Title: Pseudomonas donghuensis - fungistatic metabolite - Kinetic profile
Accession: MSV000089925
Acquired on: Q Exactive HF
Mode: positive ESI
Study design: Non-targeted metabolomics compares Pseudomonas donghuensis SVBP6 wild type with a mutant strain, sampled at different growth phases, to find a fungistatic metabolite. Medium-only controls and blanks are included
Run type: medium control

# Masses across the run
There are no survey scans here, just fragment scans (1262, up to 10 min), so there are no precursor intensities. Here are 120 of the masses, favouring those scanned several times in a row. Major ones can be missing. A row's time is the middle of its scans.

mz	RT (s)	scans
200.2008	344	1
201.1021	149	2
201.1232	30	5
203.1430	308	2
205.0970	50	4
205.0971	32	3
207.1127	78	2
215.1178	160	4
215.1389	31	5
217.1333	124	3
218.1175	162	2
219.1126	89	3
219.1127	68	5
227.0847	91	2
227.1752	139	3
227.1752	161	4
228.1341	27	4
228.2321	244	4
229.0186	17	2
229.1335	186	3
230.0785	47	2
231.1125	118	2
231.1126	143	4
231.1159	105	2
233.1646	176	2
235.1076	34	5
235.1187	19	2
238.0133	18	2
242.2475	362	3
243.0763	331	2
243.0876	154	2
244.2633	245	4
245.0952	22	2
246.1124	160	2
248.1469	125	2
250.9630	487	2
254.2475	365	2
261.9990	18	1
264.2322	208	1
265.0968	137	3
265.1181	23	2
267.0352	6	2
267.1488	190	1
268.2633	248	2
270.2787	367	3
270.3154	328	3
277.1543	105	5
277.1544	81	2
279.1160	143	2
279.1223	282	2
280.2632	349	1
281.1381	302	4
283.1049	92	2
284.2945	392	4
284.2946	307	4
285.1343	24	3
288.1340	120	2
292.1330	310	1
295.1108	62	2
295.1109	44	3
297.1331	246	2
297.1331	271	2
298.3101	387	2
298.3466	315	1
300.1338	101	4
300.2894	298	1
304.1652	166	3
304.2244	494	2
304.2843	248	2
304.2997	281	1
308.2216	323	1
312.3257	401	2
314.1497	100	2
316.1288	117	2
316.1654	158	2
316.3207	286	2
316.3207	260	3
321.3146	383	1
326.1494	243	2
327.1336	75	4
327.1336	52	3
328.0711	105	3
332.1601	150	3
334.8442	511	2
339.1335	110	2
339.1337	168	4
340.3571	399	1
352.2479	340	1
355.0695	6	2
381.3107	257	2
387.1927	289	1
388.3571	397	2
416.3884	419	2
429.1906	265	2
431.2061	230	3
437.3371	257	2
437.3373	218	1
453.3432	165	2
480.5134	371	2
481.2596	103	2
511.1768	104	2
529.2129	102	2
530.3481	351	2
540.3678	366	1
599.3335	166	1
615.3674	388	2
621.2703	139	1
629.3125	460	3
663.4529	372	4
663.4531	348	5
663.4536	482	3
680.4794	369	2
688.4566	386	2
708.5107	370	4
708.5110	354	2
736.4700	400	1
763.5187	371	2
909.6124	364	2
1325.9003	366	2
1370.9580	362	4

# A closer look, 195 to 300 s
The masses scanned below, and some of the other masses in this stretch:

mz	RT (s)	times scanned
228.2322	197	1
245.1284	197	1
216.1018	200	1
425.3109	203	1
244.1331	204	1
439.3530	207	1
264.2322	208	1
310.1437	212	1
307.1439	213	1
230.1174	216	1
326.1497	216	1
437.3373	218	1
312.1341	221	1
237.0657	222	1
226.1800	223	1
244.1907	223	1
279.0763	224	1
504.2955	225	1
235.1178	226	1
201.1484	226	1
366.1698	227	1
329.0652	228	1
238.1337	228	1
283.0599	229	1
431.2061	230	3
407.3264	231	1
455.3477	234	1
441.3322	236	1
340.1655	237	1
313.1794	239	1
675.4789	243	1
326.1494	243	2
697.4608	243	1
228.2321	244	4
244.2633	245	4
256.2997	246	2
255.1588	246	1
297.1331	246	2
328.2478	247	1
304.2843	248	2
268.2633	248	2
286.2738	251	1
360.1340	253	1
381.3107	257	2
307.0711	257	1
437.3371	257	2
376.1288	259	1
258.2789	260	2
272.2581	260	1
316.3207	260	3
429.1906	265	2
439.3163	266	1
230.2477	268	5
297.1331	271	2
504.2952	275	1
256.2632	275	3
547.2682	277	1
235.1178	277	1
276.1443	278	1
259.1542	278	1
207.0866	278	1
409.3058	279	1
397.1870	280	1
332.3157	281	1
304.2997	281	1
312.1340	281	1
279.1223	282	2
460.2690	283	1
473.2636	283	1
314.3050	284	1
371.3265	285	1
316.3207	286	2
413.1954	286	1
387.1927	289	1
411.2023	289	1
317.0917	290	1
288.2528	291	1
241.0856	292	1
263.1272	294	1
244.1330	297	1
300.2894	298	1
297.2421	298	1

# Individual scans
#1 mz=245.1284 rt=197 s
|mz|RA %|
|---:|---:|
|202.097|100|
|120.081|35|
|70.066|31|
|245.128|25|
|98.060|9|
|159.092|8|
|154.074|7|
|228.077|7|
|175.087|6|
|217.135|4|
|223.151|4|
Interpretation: Likely formula C14H16N2O2 ([M+H]+, ion C14H17N2O2+).

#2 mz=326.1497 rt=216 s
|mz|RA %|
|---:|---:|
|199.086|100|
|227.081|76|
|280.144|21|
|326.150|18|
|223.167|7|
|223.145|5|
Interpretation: Likely formula C18H19N3O3 ([M+H]+, ion C18H20N3O3+).
Peaks: 199.086 = C12H11N2O+ (C6H9NO2 lost) | 227.081 = C13H11N2O2+ (C5H9NO lost) | 280.144 = C17H18N3O+ (CH2O2 lost) | 326.150 = C18H20N3O3+ precursor

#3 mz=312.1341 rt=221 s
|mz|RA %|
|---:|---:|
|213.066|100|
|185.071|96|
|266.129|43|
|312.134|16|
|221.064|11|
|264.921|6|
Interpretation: Likely CC(C)C(NC(=O)c1cc2c(cn1)[nH]c1ccccc12)C(=O)O (C17H17N3O3, [M+H]+).
Possible structures for C17H17N3O3 [M+H]+ (probability): CC(C)C(NC(=O)c1cc2c(cn1)[nH]c1ccccc12)C(=O)O, p=76% | none of these, p=24%
Peaks: 185.071 = C11H9N2O+ (C6H9NO2 lost) | 213.066 = C12H9N2O2+ (C5H9NO lost) | 266.129 = C16H16N3O+ (CH2O2 lost) | 312.134 = C17H18N3O3+ precursor

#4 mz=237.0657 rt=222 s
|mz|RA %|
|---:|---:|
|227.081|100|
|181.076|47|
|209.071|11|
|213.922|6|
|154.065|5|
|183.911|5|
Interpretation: Ion formula probably C14H9N2O2+. This ion alone may not settle the call. Some main peaks are unassigned, so the spectrum may be mixed.

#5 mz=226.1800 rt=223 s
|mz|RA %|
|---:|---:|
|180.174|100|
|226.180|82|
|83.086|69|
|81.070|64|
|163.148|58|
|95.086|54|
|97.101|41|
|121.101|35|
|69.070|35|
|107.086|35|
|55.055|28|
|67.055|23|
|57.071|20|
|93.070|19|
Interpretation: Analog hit: FA 13:1;O2 | [M+H-H2O]+ | delta -0.9840 | +HN -O. That gives C13H24NO2+. Likely change: O replaced by NH (such as acid to amide). The scaffold is a hypothesis.
Peaks: 55.055 = C4H7+ (C9H17NO2 lost) | 57.071 = C4H9+ (C9H15NO2 lost) | 67.055 = C5H7+ (C8H17NO2 lost) | 69.070 = C5H9+ (C8H15NO2 lost) | 81.070 = C6H9+ (C7H15NO2 lost) | 83.086 = C6H11+ (C7H13NO2 lost) | 93.070 = C7H9+ (C6H15NO2 lost) | 95.086 = C7H11+ (C6H13NO2 lost) | 97.101 = C7H13+ (C6H11NO2 lost) | 107.086 = C8H11+ (C5H13NO2 lost) | 121.101 = C9H13+ (C4H11NO2 lost) | 163.148 = C12H19+ (CH5NO2 lost) | 180.174 = C12H22N+ (CH2O2 lost) | 226.180 = C13H24NO2+ precursor

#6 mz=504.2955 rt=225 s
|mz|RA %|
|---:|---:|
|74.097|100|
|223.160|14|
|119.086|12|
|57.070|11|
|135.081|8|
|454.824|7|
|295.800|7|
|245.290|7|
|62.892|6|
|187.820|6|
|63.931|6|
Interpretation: By mass alone: 135.081 C9H11O+, 119.086 C9H11+, 74.097 C4H12N+, 57.070 C4H9+. Ranked ion formulas (unconfirmed): C28H42NO7+ 0.30. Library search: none.

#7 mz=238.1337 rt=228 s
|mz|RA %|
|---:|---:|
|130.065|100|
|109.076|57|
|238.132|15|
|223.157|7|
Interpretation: Likely formula C15H15N3 ([M+H]+, ion C15H16N3+). Likely class: Indoles and derivatives.
Possible structures for C15H15N3 [M+H]+ (probability): 6-[2-(1H-indol-6-yl)ethyl]pyridin-2-amine, Nc1cccc(CCc2ccc3cc[nH]c3c2)n1, p=39% | N-(pyridin-4-ylmethyl)-3,4-dihydroisoquinolin-1-amine, c1ccc2c(c1)CCN=C2NCc1ccncc1, p=3% | none of these, p=58%
Peaks: 109.076 = C6H9N2+ (C9H7N lost) | 130.065 = C9H8N+ (C6H8N2 lost) | 238.132 = C15H16N3+ precursor

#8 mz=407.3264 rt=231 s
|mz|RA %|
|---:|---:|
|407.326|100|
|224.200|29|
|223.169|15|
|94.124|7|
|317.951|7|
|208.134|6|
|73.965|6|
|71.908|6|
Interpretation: Ion formula probably C24H43N2O3+.
Peaks: 208.134 = C12H18NO2+ (C12H25NO lost) | 223.169 = C14H23O2+ (C10H20N2O lost) | 224.200 = C14H26NO+ (C10H17NO2 lost) | 407.326 = C24H43N2O3+ precursor

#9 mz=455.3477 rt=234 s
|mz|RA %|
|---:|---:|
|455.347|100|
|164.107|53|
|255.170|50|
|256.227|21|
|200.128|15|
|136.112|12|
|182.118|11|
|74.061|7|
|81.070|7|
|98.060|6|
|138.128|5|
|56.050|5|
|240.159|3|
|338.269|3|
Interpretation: Composition C25H47N2O5+; not identified further.
Peaks: 56.050 = C3H6N+ | 74.061 = C3H8NO+ | 81.070 = C6H9+ | 98.060 = C5H8NO+ | 136.112 = C9H14N+ | 138.128 = C9H16N+ | 164.107 = C10H14NO+ | 182.118 = C10H16NO2+ | 200.128 = C10H18NO3+ | 240.159 = C13H22NO3+ | 255.170 = C13H23N2O3+ | 256.227 = C15H30NO2+ (C10H17NO3 lost) | 338.269 = C20H36NO3+ (C5H11NO2 lost) | 455.347 = C25H47N2O5+ precursor

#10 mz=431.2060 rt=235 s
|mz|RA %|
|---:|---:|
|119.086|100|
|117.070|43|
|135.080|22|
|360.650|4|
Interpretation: Ion formula probably C24H31O7+.
Peaks: 117.070 = C9H9+ | 119.086 = C9H11+ | 135.080 = C9H11O+

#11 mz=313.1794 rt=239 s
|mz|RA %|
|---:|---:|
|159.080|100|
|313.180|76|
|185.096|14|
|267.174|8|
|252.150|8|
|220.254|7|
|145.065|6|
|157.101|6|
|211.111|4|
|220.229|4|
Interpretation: Likely formula C20H24O3 ([M+H]+, ion C20H25O3+). Likely class: Prenol lipids.
Possible structures (probability): C=C(C)c1ccc2c(c1)C(=O)CC1C(C)(C(=O)O)CCCC21C as [M+H]+ (in silico), p=9% | 15-Hydroxy-7-oxodehydroabietic acid, CC(C)(O)c1ccc2c(c1)C(=O)CC1C(C)(C(=O)O)CCCC21C as [M+H-H2O]+, p=8% | none of these, p=83%
Peaks: 145.065 = C10H9O+ (C10H16O2 lost) | 157.101 = C12H13+ (C8H12O3 lost) | 159.080 = C11H11O+ (C9H14O2 lost) | 185.096 = C13H13O+ (C7H12O2 lost) | 211.111 = C15H15O+ (C5H10O2 lost) | 267.174 = C19H23O+ (CH2O2 lost) | 313.180 = C20H25O3+ precursor

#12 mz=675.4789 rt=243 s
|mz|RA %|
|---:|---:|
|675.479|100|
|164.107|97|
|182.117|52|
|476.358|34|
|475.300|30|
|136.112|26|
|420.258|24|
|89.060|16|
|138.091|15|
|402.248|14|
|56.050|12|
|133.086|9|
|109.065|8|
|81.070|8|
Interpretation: By mass alone: 164.107 C10H14NO+, 138.091 C8H12NO+, 136.112 C9H14N+, 133.086 C6H13O3+, 109.065 C7H9O+, 89.060 C4H9O2+, 81.070 C6H9+. Commonly read as 89.060 (polyethylene glycol unit), though other structures fit. No confident formula. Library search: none.

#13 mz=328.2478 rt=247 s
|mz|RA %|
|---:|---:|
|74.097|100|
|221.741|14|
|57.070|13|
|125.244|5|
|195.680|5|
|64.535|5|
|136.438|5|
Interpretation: Composition C18H34NO4+; not identified further.
Peaks: 57.070 = C4H9+ | 74.097 = C4H12N+

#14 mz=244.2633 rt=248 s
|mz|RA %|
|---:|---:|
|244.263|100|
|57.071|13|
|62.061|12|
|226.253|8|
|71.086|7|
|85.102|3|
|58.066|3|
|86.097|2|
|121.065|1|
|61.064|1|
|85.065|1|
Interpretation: Likely formula C15H33NO ([M+H]+, ion C15H34NO+).
Possible structures for C15H33NO [M+H]+ (probability): 2-(tridecan-2-ylamino)ethanol, CCCCCCCCCCCC(C)NCCO, p=15% | none of these, p=85%
Peaks: 57.071 = C4H9+ (C11H25NO lost) | 58.066 = C3H8N+ (C12H26O lost) | 61.064 = C3H9O+ (C12H25N lost) | 62.061 = C2H8NO+ (C13H26 lost) | 71.086 = C5H11+ (C10H23NO lost) | 85.065 = C5H9O+ | 85.102 = C6H13+ (C9H21NO lost) | 86.097 = C5H12N+ (C10H22O lost) | 226.253 = C15H32N+ (H2O lost) | 244.263 = C15H34NO+ precursor

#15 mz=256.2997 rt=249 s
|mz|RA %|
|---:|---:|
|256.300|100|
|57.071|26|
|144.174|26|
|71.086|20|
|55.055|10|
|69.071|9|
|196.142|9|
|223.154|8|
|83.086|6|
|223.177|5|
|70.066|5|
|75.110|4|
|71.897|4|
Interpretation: Composition C17H38N+; not identified further. Likely class: Organonitrogen compounds.
Peaks: 55.055 = C4H7+ | 57.071 = C4H9+ (C13H29N lost) | 69.071 = C5H9+ | 71.086 = C5H11+ (C12H27N lost) | 83.086 = C6H11+ | 144.174 = C9H22N+ (C8H16 lost) | 256.300 = C17H38N+ precursor

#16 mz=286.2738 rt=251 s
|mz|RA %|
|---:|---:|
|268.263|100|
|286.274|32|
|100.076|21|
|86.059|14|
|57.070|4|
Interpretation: Likely formula C17H35NO2 ([M+H]+, ion C17H36NO2+).
Peaks: 57.070 = C4H9+ | 86.059 = C4H8NO+ | 100.076 = C5H10NO+ (C12H26O lost) | 268.263 = C17H34NO+ (H2O lost) | 286.274 = C17H36NO2+ precursor

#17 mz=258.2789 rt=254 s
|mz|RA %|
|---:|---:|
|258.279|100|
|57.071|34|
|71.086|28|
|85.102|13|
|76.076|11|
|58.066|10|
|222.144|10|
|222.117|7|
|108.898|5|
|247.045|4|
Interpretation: Likely formula C16H35NO ([M+H]+, ion C16H36NO+).
Peaks: 57.071 = C4H9+ | 58.066 = C3H8N+ | 71.086 = C5H11+ (C11H25NO lost) | 76.076 = C3H10NO+ (C13H26 lost) | 85.102 = C6H13+ (C10H23NO lost) | 258.279 = C16H36NO+ precursor

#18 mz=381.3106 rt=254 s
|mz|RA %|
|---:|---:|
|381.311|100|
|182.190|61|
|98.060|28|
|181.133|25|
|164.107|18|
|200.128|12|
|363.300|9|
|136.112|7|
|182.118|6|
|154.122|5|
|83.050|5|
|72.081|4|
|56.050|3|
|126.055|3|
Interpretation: Likely formula C22H40N2O3 ([M+H]+, ion C22H41N2O3+).
Possible structures for C22H40N2O3 [M+H]+ (probability): CC1(C)CC2(CC(C)(C)N1O)OC1(CCCCCCCCCCC1)NC2=O, p=29% | CC1(C)CC2(CC(C)(CO)N1)OC1(CCCCCCCCCCC1)NC2=O (in silico), p=4% | none of these, p=67%
Peaks: 56.050 = C3H6N+ | 72.081 = C4H10N+ | 83.050 = C5H7O+ | 98.060 = C5H8NO+ | 126.055 = C6H8NO2+ | 136.112 = C9H14N+ | 154.122 = C9H16NO+ | 164.107 = C10H14NO+ | 181.133 = C10H17N2O+ | 182.118 = C10H16NO2+ (C12H25NO lost) | 182.190 = C12H24N+ (C10H17NO3 lost) | 200.128 = C10H18NO3+ (C12H23N lost) | 363.300 = C22H39N2O2+ (H2O lost) | 381.311 = C22H41N2O3+ precursor

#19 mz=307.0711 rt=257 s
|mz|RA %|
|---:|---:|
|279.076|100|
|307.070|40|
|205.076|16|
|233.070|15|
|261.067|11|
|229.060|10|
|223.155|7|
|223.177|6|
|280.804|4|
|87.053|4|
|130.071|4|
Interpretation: Likely formula C17H10N2O4 ([M+H]+, ion C17H11N2O4+).
Possible structures for C17H10N2O4 [M+H]+ (probability): O=C(O)c1cc2c([nH]c3ccccc32)c(C(=O)c2ccco2)n1 (in silico), p=11% | 1-cyano-4-hydroxy-7-phenoxyisoquinoline-3-carboxylic acid, N#Cc1nc(C(=O)O)c(O)c2ccc(Oc3ccccc3)cc12, p=6% | O=C(O)c1cc(=O)c2ccc3c(ccc4c(=O)cc[nH]c43)c2[nH]1, p=5% | none of these, p=78%
Peaks: 205.076 = C14H9N2+ (C3H2O4 lost) | 233.070 = C15H9N2O+ (C2H2O3 lost) | 261.067 = C16H9N2O2+ (CH2O2 lost) | 279.076 = C16H11N2O3+ (CO lost) | 307.070 = C17H11N2O4+ precursor

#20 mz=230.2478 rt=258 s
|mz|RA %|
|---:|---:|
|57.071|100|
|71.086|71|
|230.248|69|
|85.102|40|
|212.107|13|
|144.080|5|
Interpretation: Composition C14H32NO+; not identified further.
Peaks: 57.071 = C4H9+ (C10H23NO lost) | 71.086 = C5H11+ (C9H21NO lost) | 85.102 = C6H13+ (C8H19NO lost) | 230.248 = C14H32NO+ precursor

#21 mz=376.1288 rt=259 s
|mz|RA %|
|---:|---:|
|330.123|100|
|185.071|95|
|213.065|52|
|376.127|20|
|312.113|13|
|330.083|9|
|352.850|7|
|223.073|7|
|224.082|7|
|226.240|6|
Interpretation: Likely formula C21H17N3O4 ([M+H]+, ion C21H18N3O4+).
Possible structures for C21H17N3O4 [M+H]+ (probability): O=C(NC(Cc1ccc(O)cc1)C(=O)O)c1nccc2c1[nH]c1ccccc12 (in silico), p=16% | O=C(NC(Cc1ccc(O)cc1)C(=O)O)c1cc2c(cn1)[nH]c1ccccc12, p=11% | none of these, p=73%
Peaks: 185.071 = C11H9N2O+ (C10H9NO3 lost) | 213.065 = C12H9N2O2+ (C9H9NO2 lost) | 224.082 = C13H10N3O+ (C8H8O3 lost) | 312.113 = C20H14N3O+ (CH2O2 + H2O lost) | 376.127 = C21H18N3O4+ precursor

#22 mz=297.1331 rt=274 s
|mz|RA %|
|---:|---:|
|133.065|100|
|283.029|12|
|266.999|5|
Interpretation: Likely formula C15H20O6 ([M+H]+, ion C15H21O6+). Likely class: Benzene and substituted derivatives.
Peaks: 133.065 = C9H9O+ (C6H12O5 lost)

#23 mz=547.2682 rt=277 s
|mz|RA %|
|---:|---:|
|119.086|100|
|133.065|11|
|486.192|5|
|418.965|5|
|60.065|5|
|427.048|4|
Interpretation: By mass alone: 119.086 C9H11+. Ranked ion formulas (unconfirmed): C33H39O7+ 0.37. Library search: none.

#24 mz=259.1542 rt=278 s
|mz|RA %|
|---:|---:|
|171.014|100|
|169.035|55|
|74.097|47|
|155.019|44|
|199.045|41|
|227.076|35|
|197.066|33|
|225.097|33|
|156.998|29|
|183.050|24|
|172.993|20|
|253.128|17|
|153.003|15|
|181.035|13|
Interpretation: By mass alone: 74.097 C4H12N+. No confident formula. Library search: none.

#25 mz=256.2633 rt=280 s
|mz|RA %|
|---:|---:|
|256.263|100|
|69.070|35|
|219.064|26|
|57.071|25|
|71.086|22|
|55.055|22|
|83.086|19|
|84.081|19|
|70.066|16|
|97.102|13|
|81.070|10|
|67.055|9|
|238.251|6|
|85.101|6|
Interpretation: Likely formula C16H33NO ([M+H]+, ion C16H34NO+).
Peaks: 55.055 = C4H7+ | 57.071 = C4H9+ (C12H25NO lost) | 67.055 = C5H7+ | 69.070 = C5H9+ (C11H25NO lost) | 70.066 = C4H8N+ (C12H26O lost) | 71.086 = C5H11+ (C11H23NO lost) | 81.070 = C6H9+ | 83.086 = C6H11+ (C10H23NO lost) | 84.081 = C5H10N+ (C11H24O lost) | 85.101 = C6H13+ (C10H21NO lost) | 97.102 = C7H13+ (C9H21NO lost) | 256.263 = C16H34NO+ precursor

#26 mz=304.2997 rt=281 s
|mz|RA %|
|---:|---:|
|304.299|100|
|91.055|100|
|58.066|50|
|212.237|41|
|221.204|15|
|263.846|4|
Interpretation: [M]+ of C21H38N: Benzododecinium, CCCCCCCCCCCC[N+](C)(C)Cc1ccccc1, or an isomer much like it. Likely class: Benzene and substituted derivatives.
Peaks: 58.066 = C3H8N+ | 91.055 = C7H7+ | 212.237 = C14H30N+ (C7H8 lost) | 304.299 = C21H38N+ precursor

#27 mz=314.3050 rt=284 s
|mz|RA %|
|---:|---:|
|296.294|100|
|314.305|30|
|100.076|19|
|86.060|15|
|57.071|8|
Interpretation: Likely formula C19H39NO2 ([M+H]+, ion C19H40NO2+).
Peaks: 57.071 = C4H9+ | 86.060 = C4H8NO+ | 100.076 = C5H10NO+ | 296.294 = C19H38NO+ (H2O lost) | 314.305 = C19H40NO2+ precursor

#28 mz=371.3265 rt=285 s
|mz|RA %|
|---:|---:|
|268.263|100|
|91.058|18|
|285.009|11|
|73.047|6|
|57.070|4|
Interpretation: Composition C21H43N2O3+; not identified further.
Peaks: 57.070 = C4H9+ | 268.263 = C17H34NO+ (C4H9NO2 lost)

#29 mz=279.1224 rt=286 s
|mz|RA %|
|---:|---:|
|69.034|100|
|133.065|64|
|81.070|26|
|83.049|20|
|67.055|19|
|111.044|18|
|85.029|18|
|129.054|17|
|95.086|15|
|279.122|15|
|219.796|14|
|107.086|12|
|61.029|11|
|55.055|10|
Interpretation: Composition C15H19O5+; not identified further.
Peaks: 55.055 = C4H7+ | 61.029 = C2H5O2+ | 67.055 = C5H7+ | 69.034 = C4H5O+ | 81.070 = C6H9+ (C9H10O5 lost) | 83.049 = C5H7O+ (C10H12O4 lost) | 85.029 = C4H5O2+ (C11H14O3 lost) | 95.086 = C7H11+ (C8H8O5 lost) | 107.086 = C8H11+ (C7H8O5 lost) | 111.044 = C6H7O2+ (C9H12O3 lost) | 129.054 = C6H9O3+ (C9H10O2 lost) | 133.065 = C9H9O+ (C6H10O4 lost) | 279.122 = C15H19O5+ precursor

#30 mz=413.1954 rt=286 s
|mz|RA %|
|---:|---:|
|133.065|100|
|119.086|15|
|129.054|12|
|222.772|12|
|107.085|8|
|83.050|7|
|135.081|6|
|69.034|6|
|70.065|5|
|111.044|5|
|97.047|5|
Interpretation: The ion is best explained as C24H29O6+.
Peaks: 69.034 = C4H5O+ | 83.050 = C5H7O+ | 107.085 = C8H11+ | 111.044 = C6H7O2+ | 119.086 = C9H11+ | 129.054 = C6H9O3+ | 133.065 = C9H9O+ | 135.081 = C9H11O+

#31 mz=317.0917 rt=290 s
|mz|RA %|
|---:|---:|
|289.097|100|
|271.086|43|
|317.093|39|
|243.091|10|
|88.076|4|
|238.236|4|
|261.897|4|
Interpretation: Likely formula C19H12N2O3 ([M+H]+, ion C19H13N2O3+).
Possible structures for C19H12N2O3 [M+H]+ (probability): 1-benzoyl-9H-pyrido[3,4-b]indole-3-carboxylic acid, O=C(O)c1cc2c([nH]c3ccccc32)c(C(=O)c2ccccc2)n1, p=44% | O=Cc1c2[nH]c3ccc(O)cc3c2cc2[nH]c3ccc(O)cc3c12, p=7% | O=Cc1c2[nH]c3ccc(O)cc3c2cc2[nH]c3c(O)cccc3c12, p=7% | O=Cc1c2[nH]c3c(O)cccc3c2cc2[nH]c3ccc(O)cc3c12, p=5% | none of these, p=37%
Peaks: 243.091 = C17H11N2+ (C2H2O3 lost) | 289.097 = C18H13N2O2+ (CO lost) | 317.093 = C19H13N2O3+ precursor

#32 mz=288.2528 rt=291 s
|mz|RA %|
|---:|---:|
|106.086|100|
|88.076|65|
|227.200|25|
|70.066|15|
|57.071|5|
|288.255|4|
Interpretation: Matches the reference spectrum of Lauryl diethanolamide. Formula C16H33NO3, ion [M+H]+, structure CCCCCCCCCCCC(=O)N(CCO)CCO. The spectrum does not place double bonds or branches.
Peaks: 57.071 = C4H9+ | 70.066 = C4H8N+ | 88.076 = C4H10NO+ | 106.086 = C4H12NO2+ (C12H22O lost) | 227.200 = C14H27O2+ (C2H7NO lost) | 288.255 = C16H34NO3+ precursor

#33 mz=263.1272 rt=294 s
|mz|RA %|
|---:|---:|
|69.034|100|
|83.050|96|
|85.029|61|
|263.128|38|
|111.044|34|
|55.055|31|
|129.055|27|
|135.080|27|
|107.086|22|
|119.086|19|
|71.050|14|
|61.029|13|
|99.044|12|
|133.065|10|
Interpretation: Composition C15H19O4+; not identified further.
Peaks: 55.055 = C4H7+ | 61.029 = C2H5O2+ | 69.034 = C4H5O+ (C11H14O3 lost) | 71.050 = C4H7O+ (C11H12O3 lost) | 83.050 = C5H7O+ (C10H12O3 lost) | 85.029 = C4H5O2+ (C11H14O2 lost) | 99.044 = C5H7O2+ (C10H12O2 lost) | 107.086 = C8H11+ (C7H8O4 lost) | 111.044 = C6H7O2+ (C9H12O2 lost) | 119.086 = C9H11+ (C6H8O4 lost) | 129.055 = C6H9O3+ (C9H10O lost) | 133.065 = C9H9O+ (C6H10O3 lost) | 135.080 = C9H11O+ (C6H8O3 lost) | 263.128 = C15H19O4+ precursor

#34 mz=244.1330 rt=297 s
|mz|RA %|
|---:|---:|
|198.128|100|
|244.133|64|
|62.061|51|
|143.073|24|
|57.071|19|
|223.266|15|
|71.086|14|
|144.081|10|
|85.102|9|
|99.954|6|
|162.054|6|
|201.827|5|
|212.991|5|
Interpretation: Likely formula C15H17NO2 ([M+H]+, ion C15H18NO2+).
Possible structures for C15H17NO2 [M+H]+ (probability): 3-methyl-2-(naphthalen-2-ylamino)butanoic acid, CC(C)C(Nc1ccc2ccccc2c1)C(=O)O, p=47% | none of these, p=53%
Peaks: 57.071 = C4H9+ (C11H9NO2 lost) | 62.061 = C2H8NO+ (C13H10O lost) | 71.086 = C5H11+ (C10H7NO2 lost) | 85.102 = C6H13+ (C9H5NO2 lost) | 143.073 = C10H9N+• | 144.081 = C10H10N+ (C5H8O2 lost) | 162.054 = C9H8NO2+ (C6H10 lost) | 198.128 = C14H16N+ (CH2O2 lost) | 244.133 = C15H18NO2+ precursor

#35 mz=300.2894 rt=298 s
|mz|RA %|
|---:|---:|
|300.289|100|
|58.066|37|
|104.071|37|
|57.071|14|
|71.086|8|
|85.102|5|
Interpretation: Composition C18H38NO2+; not identified further.
Possible structures (probability): laurcetium, CCCCCCCCCCCC[N+](C)(C)CC(=O)OCC as [M]+, p=6% | carboxymethyl-dimethyl-tetradecylazanium, CCCCCCCCCCCCCC[N+](C)(C)CC(=O)O as [M+H]+, p=4% | none of these, p=90%
Peaks: 57.071 = C4H9+ | 58.066 = C3H8N+ | 71.086 = C5H11+ | 85.102 = C6H13+ | 104.071 = C4H10NO2+ (C14H28 lost) | 300.289 = C18H38NO2+ precursor

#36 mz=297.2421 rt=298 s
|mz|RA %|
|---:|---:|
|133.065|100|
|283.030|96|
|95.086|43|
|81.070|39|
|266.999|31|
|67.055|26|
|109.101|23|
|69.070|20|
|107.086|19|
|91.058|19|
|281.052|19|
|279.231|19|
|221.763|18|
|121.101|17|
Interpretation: Composition C18H33O3+; not identified further.
Peaks: 67.055 = C5H7+ | 69.070 = C5H9+ | 81.070 = C6H9+ | 95.086 = C7H11+ | 107.086 = C8H11+ (C10H22O3 lost) | 109.101 = C8H13+ (C10H20O3 lost) | 121.101 = C9H13+ (C9H20O3 lost) | 133.065 = C9H9O+

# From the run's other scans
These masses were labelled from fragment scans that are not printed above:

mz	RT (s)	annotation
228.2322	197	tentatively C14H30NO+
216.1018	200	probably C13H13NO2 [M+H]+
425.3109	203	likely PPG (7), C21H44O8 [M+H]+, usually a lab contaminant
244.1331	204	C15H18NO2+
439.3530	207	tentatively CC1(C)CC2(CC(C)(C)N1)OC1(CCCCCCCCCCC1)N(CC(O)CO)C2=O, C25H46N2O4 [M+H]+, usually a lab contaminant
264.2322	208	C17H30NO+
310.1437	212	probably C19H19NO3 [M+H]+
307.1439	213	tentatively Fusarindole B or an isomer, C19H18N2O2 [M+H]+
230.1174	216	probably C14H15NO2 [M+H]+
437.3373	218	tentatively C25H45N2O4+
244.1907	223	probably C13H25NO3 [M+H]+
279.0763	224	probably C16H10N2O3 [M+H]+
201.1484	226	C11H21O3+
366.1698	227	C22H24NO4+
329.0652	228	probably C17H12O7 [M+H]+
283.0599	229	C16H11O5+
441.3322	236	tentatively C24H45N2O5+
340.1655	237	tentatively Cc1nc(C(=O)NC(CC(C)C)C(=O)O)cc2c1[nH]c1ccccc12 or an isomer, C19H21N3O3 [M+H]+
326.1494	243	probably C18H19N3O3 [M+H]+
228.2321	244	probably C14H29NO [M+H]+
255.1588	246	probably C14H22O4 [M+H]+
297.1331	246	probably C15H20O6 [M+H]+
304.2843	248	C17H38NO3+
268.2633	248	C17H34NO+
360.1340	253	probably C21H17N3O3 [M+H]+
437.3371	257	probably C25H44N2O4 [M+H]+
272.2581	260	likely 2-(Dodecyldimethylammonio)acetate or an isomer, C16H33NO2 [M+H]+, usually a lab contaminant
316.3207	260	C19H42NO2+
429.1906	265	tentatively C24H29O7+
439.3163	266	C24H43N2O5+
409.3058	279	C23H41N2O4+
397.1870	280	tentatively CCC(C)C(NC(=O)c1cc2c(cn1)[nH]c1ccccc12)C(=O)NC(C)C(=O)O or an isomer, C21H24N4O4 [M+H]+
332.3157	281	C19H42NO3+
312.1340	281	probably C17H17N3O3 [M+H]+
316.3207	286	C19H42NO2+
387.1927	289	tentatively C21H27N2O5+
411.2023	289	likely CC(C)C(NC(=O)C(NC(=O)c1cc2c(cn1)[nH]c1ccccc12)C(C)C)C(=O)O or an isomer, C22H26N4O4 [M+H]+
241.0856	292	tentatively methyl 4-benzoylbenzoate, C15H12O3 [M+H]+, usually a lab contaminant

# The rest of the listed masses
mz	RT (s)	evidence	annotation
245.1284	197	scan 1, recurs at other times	probably C14H16N2O2 [M+H]+ (perhaps background, or a peak's tail)
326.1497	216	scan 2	probably C18H19N3O3 [M+H]+
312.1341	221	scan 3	likely CC(C)C(NC(=O)c1cc2c(cn1)[nH]c1ccccc12)C(=O)O, C17H17N3O3 [M+H]+
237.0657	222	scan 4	tentatively C14H9N2O2+ (the spectrum may be mixed)
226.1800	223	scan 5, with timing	probably [M+H-H2O]+ of the molecule that gives 244.1907 (C13H25NO3)
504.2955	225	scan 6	no label
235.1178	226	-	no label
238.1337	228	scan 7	probably C15H15N3 [M+H]+
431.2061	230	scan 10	tentatively C24H31O7+
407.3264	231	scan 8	tentatively C24H43N2O3+
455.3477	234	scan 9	C25H47N2O5+
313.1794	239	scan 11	probably C20H24O3 [M+H]+
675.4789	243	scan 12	no label
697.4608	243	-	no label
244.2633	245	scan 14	probably C15H33NO [M+H]+
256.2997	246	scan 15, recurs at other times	C17H38N+ (perhaps background, or a peak's tail)
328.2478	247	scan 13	C18H34NO4+
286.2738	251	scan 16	probably C17H35NO2 [M+H]+
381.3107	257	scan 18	probably C22H40N2O3 [M+H]+
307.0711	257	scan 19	probably C17H10N2O4 [M+H]+
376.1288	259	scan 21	probably C21H17N3O4 [M+H]+
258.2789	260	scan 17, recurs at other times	probably C16H35NO [M+H]+ (perhaps background, or a peak's tail)
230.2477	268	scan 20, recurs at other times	C14H32NO+ (perhaps background, or a peak's tail)
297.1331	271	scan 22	probably C15H20O6 [M+H]+
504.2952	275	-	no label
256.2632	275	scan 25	probably C16H33NO [M+H]+
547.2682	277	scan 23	no label
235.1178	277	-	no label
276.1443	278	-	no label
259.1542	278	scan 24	no label
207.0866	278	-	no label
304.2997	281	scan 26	Benzododecinium or an isomer, C21H38N [M]+, usually a lab contaminant
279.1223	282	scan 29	C15H19O5+
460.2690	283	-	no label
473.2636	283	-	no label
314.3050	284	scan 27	probably C19H39NO2 [M+H]+
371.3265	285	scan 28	C21H43N2O3+
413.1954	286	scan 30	C24H29O6+
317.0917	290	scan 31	probably C19H12N2O3 [M+H]+
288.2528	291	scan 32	putatively Lauryl diethanolamide or an isomer, C16H33NO3 [M+H]+, usually a lab contaminant
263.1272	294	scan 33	C15H19O4+
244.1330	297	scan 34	probably C15H17NO2 [M+H]+
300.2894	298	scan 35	C18H38NO2+
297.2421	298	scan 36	C18H33O3+

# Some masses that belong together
- At 223 s, 2 masses probably come from one molecule, C13H25NO3: 244.1907 [M+H]+ and 226.1800 [M+H-H2O]+.